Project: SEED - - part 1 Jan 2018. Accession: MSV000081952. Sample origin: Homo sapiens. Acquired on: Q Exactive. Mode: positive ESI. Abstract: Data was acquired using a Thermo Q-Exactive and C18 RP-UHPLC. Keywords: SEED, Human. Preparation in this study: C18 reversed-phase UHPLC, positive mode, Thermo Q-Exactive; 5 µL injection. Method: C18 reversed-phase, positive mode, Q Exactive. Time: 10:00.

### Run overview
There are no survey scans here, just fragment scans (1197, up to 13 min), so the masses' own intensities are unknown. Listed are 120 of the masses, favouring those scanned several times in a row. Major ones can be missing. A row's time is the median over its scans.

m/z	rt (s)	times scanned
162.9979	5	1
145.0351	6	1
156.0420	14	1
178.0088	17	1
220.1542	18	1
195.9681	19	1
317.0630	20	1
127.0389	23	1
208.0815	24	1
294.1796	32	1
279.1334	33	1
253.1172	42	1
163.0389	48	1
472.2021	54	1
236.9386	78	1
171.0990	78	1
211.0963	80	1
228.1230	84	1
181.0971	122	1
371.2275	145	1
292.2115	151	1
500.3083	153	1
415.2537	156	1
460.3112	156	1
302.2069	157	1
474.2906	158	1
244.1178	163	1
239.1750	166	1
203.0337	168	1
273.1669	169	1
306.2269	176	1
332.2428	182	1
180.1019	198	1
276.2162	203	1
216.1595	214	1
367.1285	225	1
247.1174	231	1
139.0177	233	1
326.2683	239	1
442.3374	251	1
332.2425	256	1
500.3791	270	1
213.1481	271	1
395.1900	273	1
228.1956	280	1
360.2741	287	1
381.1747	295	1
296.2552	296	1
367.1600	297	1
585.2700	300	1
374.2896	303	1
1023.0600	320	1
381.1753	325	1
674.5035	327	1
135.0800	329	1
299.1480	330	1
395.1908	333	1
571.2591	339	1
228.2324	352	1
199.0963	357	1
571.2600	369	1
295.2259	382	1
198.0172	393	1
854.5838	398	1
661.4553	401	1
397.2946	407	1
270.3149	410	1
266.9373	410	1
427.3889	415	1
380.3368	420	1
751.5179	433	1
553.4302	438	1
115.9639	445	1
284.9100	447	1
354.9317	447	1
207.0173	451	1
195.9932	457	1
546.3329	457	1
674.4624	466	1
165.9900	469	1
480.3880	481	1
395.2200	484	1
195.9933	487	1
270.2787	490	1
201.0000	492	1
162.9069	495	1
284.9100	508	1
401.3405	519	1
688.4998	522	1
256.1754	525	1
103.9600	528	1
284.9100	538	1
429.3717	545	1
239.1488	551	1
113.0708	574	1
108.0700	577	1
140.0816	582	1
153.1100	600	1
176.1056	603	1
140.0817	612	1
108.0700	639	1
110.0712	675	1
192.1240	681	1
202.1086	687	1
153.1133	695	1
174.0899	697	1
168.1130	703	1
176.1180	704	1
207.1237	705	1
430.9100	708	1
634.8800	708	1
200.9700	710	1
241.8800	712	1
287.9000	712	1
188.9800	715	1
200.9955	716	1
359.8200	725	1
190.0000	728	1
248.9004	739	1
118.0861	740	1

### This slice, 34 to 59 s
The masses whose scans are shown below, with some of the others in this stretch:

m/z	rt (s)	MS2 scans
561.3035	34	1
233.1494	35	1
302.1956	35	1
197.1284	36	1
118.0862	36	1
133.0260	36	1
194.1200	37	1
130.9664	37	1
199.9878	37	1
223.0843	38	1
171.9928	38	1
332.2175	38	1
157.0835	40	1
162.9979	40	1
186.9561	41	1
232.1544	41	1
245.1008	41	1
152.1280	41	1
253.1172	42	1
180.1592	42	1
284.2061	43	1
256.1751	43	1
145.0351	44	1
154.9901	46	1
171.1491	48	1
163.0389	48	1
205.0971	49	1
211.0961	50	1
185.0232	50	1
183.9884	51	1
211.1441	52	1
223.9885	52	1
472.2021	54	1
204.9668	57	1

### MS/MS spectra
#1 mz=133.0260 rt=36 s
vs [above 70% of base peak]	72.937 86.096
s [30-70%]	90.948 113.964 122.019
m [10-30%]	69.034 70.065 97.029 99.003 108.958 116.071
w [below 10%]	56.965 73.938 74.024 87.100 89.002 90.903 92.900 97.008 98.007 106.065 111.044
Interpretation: By mass alone: 97.029 C5H5O2+, 69.034 C4H5O+.

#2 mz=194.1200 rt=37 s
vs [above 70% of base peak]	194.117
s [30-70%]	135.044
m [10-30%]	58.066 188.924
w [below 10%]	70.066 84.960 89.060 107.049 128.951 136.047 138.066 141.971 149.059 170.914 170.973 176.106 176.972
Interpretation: Peaks explained: 135.044 C8H7O2+, 58.066 C3H8N+. Ion C11H16NO2+, likely [M+H]+ of C11H15NO2; structure open.
Ranked candidates for C11H15NO2 [M+H]+:
  Butyl 4-aminobenzoate, CCCCOC(=O)c1ccc(N)cc1 (0.20)
  pentyl pyridine-4-carboxylate, CCCCCOC(=O)c1ccncc1 (0.04)
  something else (0.76)

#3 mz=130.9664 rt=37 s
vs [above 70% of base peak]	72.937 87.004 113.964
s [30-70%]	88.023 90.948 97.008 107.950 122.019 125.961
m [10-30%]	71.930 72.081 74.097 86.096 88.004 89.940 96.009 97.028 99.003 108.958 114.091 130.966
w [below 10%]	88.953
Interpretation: Probably not a sample metabolite as such: iron adduct ion, FeC2H5NO2+.

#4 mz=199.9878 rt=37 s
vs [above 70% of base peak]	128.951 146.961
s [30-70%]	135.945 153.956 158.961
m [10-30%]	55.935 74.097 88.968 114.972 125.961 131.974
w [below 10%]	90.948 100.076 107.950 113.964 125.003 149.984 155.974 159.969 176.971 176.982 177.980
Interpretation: Likely inorganic or metal-containing ion.

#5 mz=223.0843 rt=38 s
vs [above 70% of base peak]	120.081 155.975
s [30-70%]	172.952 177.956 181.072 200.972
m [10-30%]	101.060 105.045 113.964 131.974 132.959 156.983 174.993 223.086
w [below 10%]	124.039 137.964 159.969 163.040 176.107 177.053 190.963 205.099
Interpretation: Best ion formula, uncertain: C9H16KN2O2+. Another ion of the same compound would help confirm this. Some main peaks are unassigned, so the spectrum may be mixed.

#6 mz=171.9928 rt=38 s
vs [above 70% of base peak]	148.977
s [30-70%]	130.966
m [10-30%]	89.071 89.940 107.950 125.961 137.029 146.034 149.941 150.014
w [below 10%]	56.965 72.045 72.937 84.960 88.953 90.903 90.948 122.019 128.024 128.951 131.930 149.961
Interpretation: Likely inorganic or metal-containing ion.

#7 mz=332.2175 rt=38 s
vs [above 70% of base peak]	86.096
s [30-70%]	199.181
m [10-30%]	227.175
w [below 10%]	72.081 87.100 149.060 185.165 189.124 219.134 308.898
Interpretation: Fragments: 227.175 C12H23N2O2+, 199.181 C11H23N2O+, 86.096 C5H12N+. Ion C15H30N3O5+, likely [M+H]+ of C15H29N3O5; structure open. Class: Polypeptides.
Ranked candidates for C15H29N3O5 [M+H]+:
  Ile-Ile-Ser, CCC(C)C(N)C(=O)NC(C(=O)NC(CO)C(=O)O)C(C)CC (0.09)
  Ile-Leu-Ser, CCC(C)C(N)C(=O)NC(CC(C)C)C(=O)NC(CO)C(=O)O (0.08)
  Leu-Ile-Ser, CCC(C)C(NC(=O)C(N)CC(C)C)C(=O)NC(CO)C(=O)O (0.07)
  Leu-Leu-Ser, CC(C)CC(N)C(=O)NC(CC(C)C)C(=O)NC(CO)C(=O)O (0.05)
  something else (0.71)

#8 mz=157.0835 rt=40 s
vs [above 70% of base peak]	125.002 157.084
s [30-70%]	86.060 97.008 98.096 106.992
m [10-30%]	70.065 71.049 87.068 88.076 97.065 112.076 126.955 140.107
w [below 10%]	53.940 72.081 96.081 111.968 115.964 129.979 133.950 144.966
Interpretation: By mass alone: 112.076 C6H10NO+, 88.076 C4H10NO+, 86.060 C4H8NO+.

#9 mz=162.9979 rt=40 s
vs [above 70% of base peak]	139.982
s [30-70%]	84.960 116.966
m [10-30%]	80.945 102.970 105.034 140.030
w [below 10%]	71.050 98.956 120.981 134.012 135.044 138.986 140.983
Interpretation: Likely inorganic or metal-containing ion. A better scan would help confirm this.

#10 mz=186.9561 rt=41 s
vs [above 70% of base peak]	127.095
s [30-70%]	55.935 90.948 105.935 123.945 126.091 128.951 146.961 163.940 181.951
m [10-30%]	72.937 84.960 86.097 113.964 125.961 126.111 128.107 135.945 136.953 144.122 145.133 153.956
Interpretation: Likely inorganic or metal-containing ion.

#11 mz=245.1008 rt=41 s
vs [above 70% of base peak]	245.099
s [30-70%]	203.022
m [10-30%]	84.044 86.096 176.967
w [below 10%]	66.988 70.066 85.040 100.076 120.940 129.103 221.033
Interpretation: By mass alone: 100.076 C5H10NO+, 86.096 C5H12N+, 85.040 C3H5N2O+, 84.044 C4H6NO+, 70.066 C4H8N+. Commonly read as 86.096 (leucine or isoleucine immonium), 84.044 (glutamate or glutamine fragment), 70.066 (proline immonium), though other structures fit.

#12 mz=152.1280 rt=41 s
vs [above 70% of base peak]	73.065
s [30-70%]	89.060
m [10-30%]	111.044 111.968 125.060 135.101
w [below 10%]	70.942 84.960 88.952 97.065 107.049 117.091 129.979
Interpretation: Losses from the precursor: NH3 to 135.101. Tentatively 2-(2-Ethoxyethoxy)ethanol, CCOCCOCCO (C6H14O3, [M+NH4]+). Class: Organooxygen compounds.
Ranked candidates for C6H14O3 [M+NH4]+:
  2-(2-Ethoxyethoxy)ethanol, CCOCCOCCO (0.63)
  something else (0.37)

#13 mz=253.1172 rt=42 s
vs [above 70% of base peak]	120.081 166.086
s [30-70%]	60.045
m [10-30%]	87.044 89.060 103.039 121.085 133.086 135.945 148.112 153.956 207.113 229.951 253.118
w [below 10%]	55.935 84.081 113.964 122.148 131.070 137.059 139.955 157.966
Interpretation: Losses from the precursor: CH2O2 to 207.113. Likely Ser-phe, NC(CO)C(=O)NC(Cc1ccccc1)C(=O)O or a close isomer (C12H16N2O4, [M+H]+). Class: Carboxylic acids and derivatives.

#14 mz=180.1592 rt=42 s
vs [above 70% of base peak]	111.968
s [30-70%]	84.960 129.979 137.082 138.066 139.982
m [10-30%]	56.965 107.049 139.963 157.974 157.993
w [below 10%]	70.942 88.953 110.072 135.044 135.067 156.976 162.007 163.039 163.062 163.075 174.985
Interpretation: Likely inorganic or metal-containing ion. A better scan would help confirm this.

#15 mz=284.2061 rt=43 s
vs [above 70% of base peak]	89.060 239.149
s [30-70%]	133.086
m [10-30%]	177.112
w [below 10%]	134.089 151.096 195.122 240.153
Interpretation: Losses from the precursor: C2H7N to 239.149. Peaks explained: 239.149 C10H23O6+, 195.122 C8H19O5+, 151.096 C6H15O4+, 133.086 C6H13O3+, 89.060 C4H9O2+. Tentatively 3,6,9,12,15-Pentaoxaheptadecan-1-ol, CCOCCOCCOCCOCCOCCO (C12H26O6, [M+NH4]+). Class: Organooxygen compounds.
Ranked candidates for C12H26O6 [M+NH4]+:
  3,6,9,12,15-Pentaoxaheptadecan-1-ol, CCOCCOCCOCCOCCOCCO (0.55)
  something else (0.45)

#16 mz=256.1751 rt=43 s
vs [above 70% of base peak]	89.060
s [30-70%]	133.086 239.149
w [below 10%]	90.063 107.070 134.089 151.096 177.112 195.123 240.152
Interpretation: Losses from the precursor: NH3 to 239.149. Assigned ions: 133.086 C6H13O3+, 89.060 C4H9O2+. Likely pentaethylene glycol, OCCOCCOCCOCCOCCO or a close isomer (C10H22O6, [M+NH4]+). Class: Organooxygen compounds.
Ranked candidates for C10H22O6 [M+NH4]+:
  pentaethylene glycol, OCCOCCOCCOCCOCCO (0.46)
  something else (0.54)

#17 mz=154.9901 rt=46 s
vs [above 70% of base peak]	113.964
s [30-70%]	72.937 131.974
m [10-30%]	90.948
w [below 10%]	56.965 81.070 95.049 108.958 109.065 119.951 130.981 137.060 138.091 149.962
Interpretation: Likely inorganic or metal-containing ion.

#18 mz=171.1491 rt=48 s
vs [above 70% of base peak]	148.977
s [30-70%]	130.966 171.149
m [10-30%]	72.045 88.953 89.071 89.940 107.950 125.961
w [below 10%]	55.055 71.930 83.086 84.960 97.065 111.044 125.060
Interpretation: Fragments: 89.071 C3H9N2O+, 83.086 C6H11+, 72.045 C3H6NO+. Best ion formula, uncertain: C9H19N2O+. Some main peaks are unassigned, so the spectrum may be mixed.

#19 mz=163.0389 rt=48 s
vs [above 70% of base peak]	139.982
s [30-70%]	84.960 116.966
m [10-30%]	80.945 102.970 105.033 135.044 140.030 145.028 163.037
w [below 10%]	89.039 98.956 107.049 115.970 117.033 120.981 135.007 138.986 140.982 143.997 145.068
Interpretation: Losses from the precursor: H2O to 145.028, CO to 135.044. Fragments: 145.028 C9H5O2+, 135.044 C8H7O2+, 117.033 C8H5O+, 105.033 C7H5O+. Best ion formula, uncertain: C9H7O3+. Some main peaks are unassigned, so the spectrum may be mixed.

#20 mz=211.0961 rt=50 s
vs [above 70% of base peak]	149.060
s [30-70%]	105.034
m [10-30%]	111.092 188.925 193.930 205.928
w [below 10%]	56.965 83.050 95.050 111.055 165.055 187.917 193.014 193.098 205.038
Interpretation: Ion C11H15O4+, likely [M+H]+ of C11H14O4; structure open. A better scan would help confirm this.
Ranked candidates for C11H14O4 [M+H]+:
  2-(2-Hydroxyethoxy)ethyl benzoate, O=C(OCCOCCO)c1ccccc1 (0.25)
  5-34DiHydroxyPhenylValeric acid, O=C(O)CCCCc1ccc(O)c(O)c1 (0.03)
  something else (0.72)

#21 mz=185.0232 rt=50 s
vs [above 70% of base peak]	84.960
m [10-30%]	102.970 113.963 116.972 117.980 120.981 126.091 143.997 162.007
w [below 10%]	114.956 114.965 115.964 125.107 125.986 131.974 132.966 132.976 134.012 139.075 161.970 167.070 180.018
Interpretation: Likely inorganic or metal-containing ion.

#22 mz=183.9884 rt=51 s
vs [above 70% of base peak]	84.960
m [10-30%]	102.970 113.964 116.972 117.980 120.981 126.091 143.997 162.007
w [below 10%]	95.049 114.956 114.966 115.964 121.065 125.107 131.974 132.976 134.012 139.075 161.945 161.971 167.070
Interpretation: Likely inorganic or metal-containing ion.

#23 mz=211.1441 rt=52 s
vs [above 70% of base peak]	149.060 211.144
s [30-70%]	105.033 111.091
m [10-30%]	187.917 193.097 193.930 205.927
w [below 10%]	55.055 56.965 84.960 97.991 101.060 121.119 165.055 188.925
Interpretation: Peaks explained: 111.091 C6H11N2+, 105.033 C7H5O+. Best ion formula, uncertain: C11H19N2O2+.

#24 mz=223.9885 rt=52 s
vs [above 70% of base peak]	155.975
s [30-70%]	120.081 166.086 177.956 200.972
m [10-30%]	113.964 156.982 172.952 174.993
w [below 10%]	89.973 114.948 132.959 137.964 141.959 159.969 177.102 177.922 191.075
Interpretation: Likely inorganic or metal-containing ion.

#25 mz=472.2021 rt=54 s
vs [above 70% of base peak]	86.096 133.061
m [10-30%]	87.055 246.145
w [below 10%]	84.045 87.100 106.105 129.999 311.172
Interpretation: Fragments: 246.145 C10H20N3O4+, 133.061 C4H9N2O3+, 87.055 C3H7N2O+, 86.096 C5H12N+. Best ion formula, uncertain: C19H30N5O9+.
Ranked candidates for C19H29N5O9 [M+H]+:
  CC(C)CC(NC(=O)C(CC(=O)O)NC(=O)C1CCC(=O)N1)C(=O)NC(CC(N)=O)C(=O)O (in silico) (0.15)
  something else (0.85)

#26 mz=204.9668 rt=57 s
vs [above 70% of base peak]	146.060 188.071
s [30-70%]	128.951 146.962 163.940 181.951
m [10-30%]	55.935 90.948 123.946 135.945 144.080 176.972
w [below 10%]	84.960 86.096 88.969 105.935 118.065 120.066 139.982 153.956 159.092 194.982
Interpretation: Likely inorganic or metal-containing ion.

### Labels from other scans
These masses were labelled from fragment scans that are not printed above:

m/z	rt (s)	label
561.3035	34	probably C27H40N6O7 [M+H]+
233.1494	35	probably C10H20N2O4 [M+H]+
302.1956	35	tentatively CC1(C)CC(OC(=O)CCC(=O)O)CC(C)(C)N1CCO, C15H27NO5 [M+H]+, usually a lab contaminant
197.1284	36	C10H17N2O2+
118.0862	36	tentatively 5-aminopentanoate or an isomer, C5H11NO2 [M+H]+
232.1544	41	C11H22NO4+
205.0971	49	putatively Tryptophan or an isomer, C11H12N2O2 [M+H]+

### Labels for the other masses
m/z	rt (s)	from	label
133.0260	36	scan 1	not assigned
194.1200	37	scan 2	probably C11H15NO2 [M+H]+
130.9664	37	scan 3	probably an iron adduct ion
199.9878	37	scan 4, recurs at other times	probably an inorganic or metal-containing ion (perhaps background, or a peak's tail)
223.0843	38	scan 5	tentatively C9H16KN2O2+ (the spectrum may be mixed)
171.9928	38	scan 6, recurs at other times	probably an inorganic or metal-containing ion (perhaps background, or a peak's tail)
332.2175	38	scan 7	probably C15H29N3O5 [M+H]+
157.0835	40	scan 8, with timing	probably [M+Na]+ of the molecule that gives 152.1280 (tentatively 2-(2-Ethoxyethoxy)ethanol), usually a lab contaminant
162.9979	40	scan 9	probably an inorganic or metal-containing ion
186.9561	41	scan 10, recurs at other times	probably an inorganic or metal-containing ion (perhaps background, or a peak's tail)
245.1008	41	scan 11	not assigned
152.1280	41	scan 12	tentatively 2-(2-Ethoxyethoxy)ethanol, C6H14O3 [M+NH4]+, usually a lab contaminant
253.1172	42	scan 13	likely Ser-phe or an isomer, C12H16N2O4 [M+H]+
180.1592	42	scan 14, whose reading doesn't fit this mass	not assigned
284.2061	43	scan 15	tentatively 3,6,9,12,15-Pentaoxaheptadecan-1-ol, C12H26O6 [M+NH4]+, usually a lab contaminant
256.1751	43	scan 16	likely pentaethylene glycol or an isomer, C10H22O6 [M+NH4]+, usually a lab contaminant
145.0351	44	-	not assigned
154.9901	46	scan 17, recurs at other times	probably an inorganic or metal-containing ion (perhaps background, or a peak's tail)
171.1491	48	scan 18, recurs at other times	tentatively C9H19N2O+ (the spectrum may be mixed) (perhaps background, or a peak's tail)
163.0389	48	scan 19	tentatively C9H7O3+ (the spectrum may be mixed)
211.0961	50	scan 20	probably C11H14O4 [M+H]+
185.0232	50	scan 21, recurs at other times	probably an inorganic or metal-containing ion (perhaps background, or a peak's tail)
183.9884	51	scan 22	probably an inorganic or metal-containing ion
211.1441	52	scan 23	tentatively C11H19N2O2+
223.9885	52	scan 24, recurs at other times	probably an inorganic or metal-containing ion (perhaps background, or a peak's tail)
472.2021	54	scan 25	tentatively C19H30N5O9+
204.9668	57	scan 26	probably an inorganic or metal-containing ion

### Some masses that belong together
- At 41 s, 2 masses probably come from one molecule, tentatively 2-(2-Ethoxyethoxy)ethanol (C6H14O3), usually a lab contaminant: 152.1280 [M+NH4]+ and 157.0835 [M+Na]+.